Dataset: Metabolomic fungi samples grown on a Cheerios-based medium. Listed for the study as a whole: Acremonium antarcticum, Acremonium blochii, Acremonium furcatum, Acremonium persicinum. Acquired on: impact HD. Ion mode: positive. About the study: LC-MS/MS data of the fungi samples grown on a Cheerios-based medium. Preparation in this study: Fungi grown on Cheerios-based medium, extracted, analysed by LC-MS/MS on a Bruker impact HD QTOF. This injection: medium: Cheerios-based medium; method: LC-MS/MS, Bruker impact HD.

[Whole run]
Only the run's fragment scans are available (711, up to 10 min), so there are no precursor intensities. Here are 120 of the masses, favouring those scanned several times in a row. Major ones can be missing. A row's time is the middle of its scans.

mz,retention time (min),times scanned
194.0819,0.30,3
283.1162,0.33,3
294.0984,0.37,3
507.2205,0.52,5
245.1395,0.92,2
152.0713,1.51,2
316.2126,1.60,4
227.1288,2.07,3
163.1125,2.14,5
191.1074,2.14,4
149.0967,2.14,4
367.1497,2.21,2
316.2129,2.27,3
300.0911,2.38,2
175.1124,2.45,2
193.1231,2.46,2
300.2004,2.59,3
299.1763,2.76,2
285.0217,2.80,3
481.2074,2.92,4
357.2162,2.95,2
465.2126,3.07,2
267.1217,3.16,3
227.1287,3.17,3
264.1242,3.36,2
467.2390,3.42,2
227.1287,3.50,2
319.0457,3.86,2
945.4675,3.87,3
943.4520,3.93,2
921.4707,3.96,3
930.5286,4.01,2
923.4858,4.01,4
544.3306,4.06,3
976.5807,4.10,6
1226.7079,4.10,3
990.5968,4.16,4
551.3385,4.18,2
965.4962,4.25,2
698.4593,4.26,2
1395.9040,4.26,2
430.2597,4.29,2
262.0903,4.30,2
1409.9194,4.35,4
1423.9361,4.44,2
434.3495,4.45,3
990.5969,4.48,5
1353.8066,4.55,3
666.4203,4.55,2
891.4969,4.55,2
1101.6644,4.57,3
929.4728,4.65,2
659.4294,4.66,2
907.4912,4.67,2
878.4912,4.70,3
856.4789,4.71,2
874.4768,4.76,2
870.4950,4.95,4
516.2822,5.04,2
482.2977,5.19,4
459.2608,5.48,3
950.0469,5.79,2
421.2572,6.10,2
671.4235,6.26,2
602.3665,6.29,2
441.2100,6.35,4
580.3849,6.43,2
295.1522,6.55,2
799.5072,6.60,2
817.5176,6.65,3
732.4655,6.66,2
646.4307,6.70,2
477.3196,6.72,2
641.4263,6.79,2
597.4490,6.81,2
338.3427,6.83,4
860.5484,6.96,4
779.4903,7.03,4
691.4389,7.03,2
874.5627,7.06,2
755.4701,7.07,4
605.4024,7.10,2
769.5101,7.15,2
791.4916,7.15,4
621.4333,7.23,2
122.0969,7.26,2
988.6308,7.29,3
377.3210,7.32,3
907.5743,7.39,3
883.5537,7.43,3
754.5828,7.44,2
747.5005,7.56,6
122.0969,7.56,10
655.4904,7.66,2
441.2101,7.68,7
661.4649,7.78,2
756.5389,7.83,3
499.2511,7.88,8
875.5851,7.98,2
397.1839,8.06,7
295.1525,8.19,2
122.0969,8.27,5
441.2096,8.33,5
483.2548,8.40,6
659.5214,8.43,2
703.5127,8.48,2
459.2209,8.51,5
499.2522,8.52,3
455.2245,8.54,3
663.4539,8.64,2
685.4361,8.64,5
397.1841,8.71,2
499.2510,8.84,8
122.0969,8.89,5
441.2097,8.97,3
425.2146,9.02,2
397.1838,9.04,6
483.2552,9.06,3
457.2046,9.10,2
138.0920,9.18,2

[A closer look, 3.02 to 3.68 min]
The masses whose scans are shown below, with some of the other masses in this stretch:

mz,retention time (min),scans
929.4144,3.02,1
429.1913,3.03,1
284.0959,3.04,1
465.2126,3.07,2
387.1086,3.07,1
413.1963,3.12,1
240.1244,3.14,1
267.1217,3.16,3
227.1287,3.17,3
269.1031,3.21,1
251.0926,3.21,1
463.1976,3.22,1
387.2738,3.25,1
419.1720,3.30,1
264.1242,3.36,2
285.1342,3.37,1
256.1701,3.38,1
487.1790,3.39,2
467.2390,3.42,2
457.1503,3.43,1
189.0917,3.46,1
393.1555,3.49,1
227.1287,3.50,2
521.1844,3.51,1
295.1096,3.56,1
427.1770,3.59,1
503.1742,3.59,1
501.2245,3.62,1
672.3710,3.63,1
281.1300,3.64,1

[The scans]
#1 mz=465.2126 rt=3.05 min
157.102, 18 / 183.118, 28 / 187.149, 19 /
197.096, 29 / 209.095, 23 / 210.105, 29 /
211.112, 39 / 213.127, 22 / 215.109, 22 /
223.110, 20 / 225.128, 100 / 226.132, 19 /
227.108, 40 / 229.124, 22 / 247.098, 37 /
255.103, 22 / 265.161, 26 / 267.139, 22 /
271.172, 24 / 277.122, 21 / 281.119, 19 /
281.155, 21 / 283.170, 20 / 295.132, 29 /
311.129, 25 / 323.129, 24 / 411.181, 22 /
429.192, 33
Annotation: Neutral losses: 2 H2O to 429.192, 3 H2O to 411.181. Tentative composition C24H33O9+. (p = 0.70)

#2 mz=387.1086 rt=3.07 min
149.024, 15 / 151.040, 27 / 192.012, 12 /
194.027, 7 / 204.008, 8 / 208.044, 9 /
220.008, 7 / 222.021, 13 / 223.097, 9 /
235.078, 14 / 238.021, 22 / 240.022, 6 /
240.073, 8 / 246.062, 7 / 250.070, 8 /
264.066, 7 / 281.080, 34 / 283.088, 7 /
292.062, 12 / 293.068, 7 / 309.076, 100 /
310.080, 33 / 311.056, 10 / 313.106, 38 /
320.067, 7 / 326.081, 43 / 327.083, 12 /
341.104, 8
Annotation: Peaks explained: 309.076 C18H13O5+, 151.040 C8H7O3+. Ion C20H19O8+, likely [M+H]+ of C20H18O8; structure open. (p = 0.89)

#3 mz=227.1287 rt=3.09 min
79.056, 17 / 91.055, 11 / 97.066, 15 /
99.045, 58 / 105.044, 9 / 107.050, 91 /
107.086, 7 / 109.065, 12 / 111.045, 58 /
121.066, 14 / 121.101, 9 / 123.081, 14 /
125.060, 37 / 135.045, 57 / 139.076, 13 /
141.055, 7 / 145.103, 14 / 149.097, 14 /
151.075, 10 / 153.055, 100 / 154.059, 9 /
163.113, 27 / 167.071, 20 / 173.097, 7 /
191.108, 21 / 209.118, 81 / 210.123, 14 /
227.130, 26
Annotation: Fragments: 153.055 C8H9O3+, 107.050 C7H7O+. Ion C12H19O4+, likely [M+H]+ of C12H18O4; structure open. (p = 0.99)

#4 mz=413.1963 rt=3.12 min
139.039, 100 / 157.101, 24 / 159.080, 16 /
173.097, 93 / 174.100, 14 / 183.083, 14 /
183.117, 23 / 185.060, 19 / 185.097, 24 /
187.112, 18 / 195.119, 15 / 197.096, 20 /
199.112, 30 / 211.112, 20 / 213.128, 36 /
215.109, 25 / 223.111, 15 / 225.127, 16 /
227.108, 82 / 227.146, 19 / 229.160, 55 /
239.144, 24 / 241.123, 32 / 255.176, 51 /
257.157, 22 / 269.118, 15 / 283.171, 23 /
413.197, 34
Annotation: Not annotated.

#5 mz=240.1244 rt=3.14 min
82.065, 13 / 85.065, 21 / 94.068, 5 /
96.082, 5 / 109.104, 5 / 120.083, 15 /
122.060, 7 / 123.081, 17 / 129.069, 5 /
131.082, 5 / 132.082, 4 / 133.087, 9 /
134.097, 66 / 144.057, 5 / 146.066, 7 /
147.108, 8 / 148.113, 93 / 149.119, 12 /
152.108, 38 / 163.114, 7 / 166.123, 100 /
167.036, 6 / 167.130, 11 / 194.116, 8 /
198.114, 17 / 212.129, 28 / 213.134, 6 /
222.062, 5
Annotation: Neutral losses: CO to 212.129, C2H2O to 198.114, C2H2O3 to 166.123. Fragment formulas: 166.123 C10H16NO+, 148.113 C10H14N+, 134.097 C9H12N+. Ion C12H18NO4+, likely [M+H]+ of C12H17NO4; structure open. (p = 0.85)

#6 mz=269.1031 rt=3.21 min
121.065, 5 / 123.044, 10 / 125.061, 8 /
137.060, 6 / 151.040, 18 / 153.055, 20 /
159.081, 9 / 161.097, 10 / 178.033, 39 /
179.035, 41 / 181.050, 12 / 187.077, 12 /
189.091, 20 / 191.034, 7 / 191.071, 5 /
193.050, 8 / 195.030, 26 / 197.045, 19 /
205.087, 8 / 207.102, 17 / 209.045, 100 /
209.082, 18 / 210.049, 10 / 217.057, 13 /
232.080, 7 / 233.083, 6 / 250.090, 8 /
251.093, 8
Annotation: Peaks explained: 209.045 C10H9O5+, 195.030 C9H7O5+, 179.035 C9H7O4+. Ion C13H17O6+, likely [M+H]+ of C13H16O6; structure open. (p = 0.96)

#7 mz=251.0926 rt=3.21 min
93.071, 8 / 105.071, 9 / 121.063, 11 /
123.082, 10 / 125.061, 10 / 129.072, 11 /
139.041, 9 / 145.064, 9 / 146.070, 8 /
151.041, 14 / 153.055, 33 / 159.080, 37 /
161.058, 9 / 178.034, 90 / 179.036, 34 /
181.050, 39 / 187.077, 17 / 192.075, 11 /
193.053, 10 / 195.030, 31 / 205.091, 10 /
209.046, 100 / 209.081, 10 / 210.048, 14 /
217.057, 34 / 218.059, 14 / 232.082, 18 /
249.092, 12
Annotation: Comes out with scan 6, and together they fit one molecule, C13H16O6, as [M+H]+ there and [M+H-H2O]+ here. So this ion is probably C13H15O5+.

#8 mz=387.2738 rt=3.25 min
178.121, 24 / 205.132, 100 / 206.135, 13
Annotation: Fragment formulas: 205.132 C10H18N2NaO+, 178.121 C9H17NNaO+. Composition C20H36N4NaO2+; not identified further. (p = 0.98)

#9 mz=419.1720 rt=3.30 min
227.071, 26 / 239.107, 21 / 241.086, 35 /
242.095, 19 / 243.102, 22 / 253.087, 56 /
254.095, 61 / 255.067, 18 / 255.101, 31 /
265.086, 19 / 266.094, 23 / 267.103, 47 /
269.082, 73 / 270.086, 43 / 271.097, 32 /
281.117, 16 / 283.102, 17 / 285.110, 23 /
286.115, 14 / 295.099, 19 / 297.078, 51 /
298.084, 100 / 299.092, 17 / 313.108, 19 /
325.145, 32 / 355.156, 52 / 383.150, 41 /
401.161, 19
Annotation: Fragments: 355.156 C21H23O5+, 269.082 C16H13O4+, 267.103 C17H15O3+, 253.087 C16H13O3+. Ion C22H27O8+, likely [M+H]+ of C22H26O8; structure open. (p = 0.92)

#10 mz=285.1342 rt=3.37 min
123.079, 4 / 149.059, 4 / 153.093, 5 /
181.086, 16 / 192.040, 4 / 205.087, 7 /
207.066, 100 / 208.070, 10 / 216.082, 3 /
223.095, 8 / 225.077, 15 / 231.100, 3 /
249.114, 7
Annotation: Fragment formulas: 225.077 C11H13O5+, 207.066 C11H11O4+, 181.086 C10H13O3+. Ion C14H21O6+, likely [M+H]+ of C14H20O6; structure open. (p = 0.97).
Structure candidates for C14H20O6 [M+H]+, most likely first: COc1cc(OC)c(C(=O)CC(C)O)c(O)c1CCO (in silico) 0.13; something else 0.87

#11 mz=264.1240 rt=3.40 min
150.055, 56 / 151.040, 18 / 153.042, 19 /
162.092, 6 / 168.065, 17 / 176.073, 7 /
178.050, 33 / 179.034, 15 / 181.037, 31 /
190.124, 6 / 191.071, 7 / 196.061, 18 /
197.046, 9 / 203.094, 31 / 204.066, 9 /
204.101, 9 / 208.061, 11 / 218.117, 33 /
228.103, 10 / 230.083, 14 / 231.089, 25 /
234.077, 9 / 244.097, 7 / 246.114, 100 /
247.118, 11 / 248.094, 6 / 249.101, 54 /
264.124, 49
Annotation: Assigned product ions: 246.114 C14H16NO3+, 178.050 C9H8NO3+, 150.055 C8H8NO2+. Ion C14H18NO4+, likely [M+H]+ of C14H17NO4; structure open. (p = 0.91)

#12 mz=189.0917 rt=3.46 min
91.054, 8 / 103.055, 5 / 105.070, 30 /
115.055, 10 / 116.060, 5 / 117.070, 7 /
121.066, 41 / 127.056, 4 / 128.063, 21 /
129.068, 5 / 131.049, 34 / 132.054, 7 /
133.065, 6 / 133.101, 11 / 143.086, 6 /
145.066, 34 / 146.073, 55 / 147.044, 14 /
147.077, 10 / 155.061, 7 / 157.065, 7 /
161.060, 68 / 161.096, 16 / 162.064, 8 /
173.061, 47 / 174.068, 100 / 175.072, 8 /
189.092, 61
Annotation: Composition C12H13O2+; not identified further. (p = 0.99)

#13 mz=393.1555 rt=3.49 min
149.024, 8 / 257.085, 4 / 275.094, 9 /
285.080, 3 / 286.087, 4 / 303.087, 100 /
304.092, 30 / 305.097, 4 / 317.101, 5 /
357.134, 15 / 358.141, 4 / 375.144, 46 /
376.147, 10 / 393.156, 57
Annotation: Neutral losses: H2O to 375.144, 2 H2O to 357.134. Assigned product ions: 375.144 C20H23O7+, 357.134 C20H21O6+, 303.087 C16H15O6+. Ion C20H25O8+, likely [M+H]+ of C20H24O8; structure open. (p = 0.80)

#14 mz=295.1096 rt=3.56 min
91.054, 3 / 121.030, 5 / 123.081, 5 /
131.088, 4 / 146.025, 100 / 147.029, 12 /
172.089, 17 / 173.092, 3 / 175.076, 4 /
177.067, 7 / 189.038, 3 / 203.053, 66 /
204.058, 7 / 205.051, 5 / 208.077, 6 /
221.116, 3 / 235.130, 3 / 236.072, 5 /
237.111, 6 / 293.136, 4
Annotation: Fragments: 208.077 C14H10NO+, 177.067 C9H9N2O2+. [M+H]+ of C17H14N2O3, probably cyclopenin, CN1C(=O)c2ccccc2N=C(O)C12OC2c1ccccc1. (p = 0.82).
Structure candidates for C17H14N2O3 [M+H]+, most likely first: cyclopenin, CN1C(=O)c2ccccc2N=C(O)C12OC2c1ccccc1 0.82; something else 0.18

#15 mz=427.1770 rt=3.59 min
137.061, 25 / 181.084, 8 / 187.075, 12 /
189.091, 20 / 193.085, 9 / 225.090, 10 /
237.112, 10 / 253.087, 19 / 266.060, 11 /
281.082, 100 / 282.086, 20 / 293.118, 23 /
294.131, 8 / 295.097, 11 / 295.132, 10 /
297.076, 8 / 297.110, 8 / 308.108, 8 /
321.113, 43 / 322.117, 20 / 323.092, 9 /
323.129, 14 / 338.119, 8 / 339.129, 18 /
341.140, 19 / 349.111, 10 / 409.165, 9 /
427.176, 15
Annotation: Peaks explained: 321.113 C20H17O4+, 281.082 C17H13O4+, 137.061 C8H9O2+. Tentative composition C24H27O7+. (p = 0.76)

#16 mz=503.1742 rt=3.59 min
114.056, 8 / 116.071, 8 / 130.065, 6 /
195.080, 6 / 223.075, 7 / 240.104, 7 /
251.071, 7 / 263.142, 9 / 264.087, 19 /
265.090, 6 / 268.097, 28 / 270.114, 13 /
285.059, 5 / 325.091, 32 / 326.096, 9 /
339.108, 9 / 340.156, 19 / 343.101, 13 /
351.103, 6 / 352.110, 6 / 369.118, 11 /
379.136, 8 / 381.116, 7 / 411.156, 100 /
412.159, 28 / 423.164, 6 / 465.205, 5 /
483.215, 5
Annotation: By mass alone: 116.071 C5H10NO2+, 114.056 C5H8NO2+.

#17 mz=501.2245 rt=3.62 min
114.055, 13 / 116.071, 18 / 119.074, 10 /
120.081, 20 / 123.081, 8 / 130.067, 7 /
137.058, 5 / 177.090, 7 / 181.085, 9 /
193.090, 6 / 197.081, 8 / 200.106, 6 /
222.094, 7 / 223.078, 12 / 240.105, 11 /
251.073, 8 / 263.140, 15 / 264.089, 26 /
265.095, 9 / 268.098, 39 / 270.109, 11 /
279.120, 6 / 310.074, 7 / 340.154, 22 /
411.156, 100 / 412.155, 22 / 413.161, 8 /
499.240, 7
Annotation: By mass alone: 120.081 C8H10N+, 116.071 C5H10NO2+, 114.055 C5H8NO2+.

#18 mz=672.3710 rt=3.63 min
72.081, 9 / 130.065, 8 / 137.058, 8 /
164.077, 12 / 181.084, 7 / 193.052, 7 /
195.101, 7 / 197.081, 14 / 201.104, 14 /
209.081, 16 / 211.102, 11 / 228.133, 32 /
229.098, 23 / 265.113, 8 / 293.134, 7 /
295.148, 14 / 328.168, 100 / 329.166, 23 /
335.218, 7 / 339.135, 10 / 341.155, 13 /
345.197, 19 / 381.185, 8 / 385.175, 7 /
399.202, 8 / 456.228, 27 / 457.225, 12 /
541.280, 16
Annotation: Ion C33H50N7O8+, likely [M+H]+ of C33H49N7O8; structure open. This scan alone may not settle the call. (p = 0.75)

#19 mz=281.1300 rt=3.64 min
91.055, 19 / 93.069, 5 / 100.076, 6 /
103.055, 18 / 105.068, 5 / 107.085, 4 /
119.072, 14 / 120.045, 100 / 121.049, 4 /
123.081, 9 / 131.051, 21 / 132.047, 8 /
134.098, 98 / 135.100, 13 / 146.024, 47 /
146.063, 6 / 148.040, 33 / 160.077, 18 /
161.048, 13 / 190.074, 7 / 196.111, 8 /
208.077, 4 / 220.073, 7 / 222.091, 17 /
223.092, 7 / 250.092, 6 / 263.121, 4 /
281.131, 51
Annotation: Assigned product ions: 148.040 C8H6NO2+, 134.098 C9H12N+, 131.051 C9H7O+, 120.045 C7H6NO+. C17H16N2O2, seen as [M+H]+. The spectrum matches cyclopeptine, CN1C(=O)c2ccccc2N=C(O)C1Cc1ccccc1 (MSI level 2).

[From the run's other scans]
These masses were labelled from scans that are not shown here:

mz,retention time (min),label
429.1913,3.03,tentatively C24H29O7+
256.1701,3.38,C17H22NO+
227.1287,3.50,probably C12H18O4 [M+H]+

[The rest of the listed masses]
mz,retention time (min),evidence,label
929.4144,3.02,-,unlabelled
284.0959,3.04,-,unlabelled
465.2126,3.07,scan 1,tentatively C24H33O9+
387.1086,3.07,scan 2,probably C20H18O8 [M+H]+
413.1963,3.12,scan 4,unlabelled
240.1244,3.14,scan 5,probably C12H17NO4 [M+H]+
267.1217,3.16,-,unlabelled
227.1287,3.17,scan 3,probably C12H18O4 [M+H]+
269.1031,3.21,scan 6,probably C13H16O6 [M+H]+
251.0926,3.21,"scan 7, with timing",probably [M+H-H2O]+ of the molecule that gives 269.1031 (C13H16O6)
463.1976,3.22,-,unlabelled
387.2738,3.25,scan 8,C20H36N4NaO2+
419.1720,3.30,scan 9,probably C22H26O8 [M+H]+
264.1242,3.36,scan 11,probably C14H17NO4 [M+H]+
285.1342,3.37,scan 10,probably C14H20O6 [M+H]+
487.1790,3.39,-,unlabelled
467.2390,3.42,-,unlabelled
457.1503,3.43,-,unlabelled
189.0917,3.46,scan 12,C12H13O2+
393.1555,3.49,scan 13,probably C20H24O8 [M+H]+
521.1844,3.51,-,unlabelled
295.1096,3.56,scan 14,"likely cyclopenin, C17H14N2O3 [M+H]+"
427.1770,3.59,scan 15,tentatively C24H27O7+
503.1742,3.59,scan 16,unlabelled
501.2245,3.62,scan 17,unlabelled
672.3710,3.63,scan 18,probably C33H49N7O8 [M+H]+
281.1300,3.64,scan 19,"putatively cyclopeptine, C17H16N2O2 [M+H]+"

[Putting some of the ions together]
- At 3.21 min, 2 masses probably come from one molecule, C13H16O6: 269.1031 [M+H]+ and 251.0926 [M+H-H2O]+.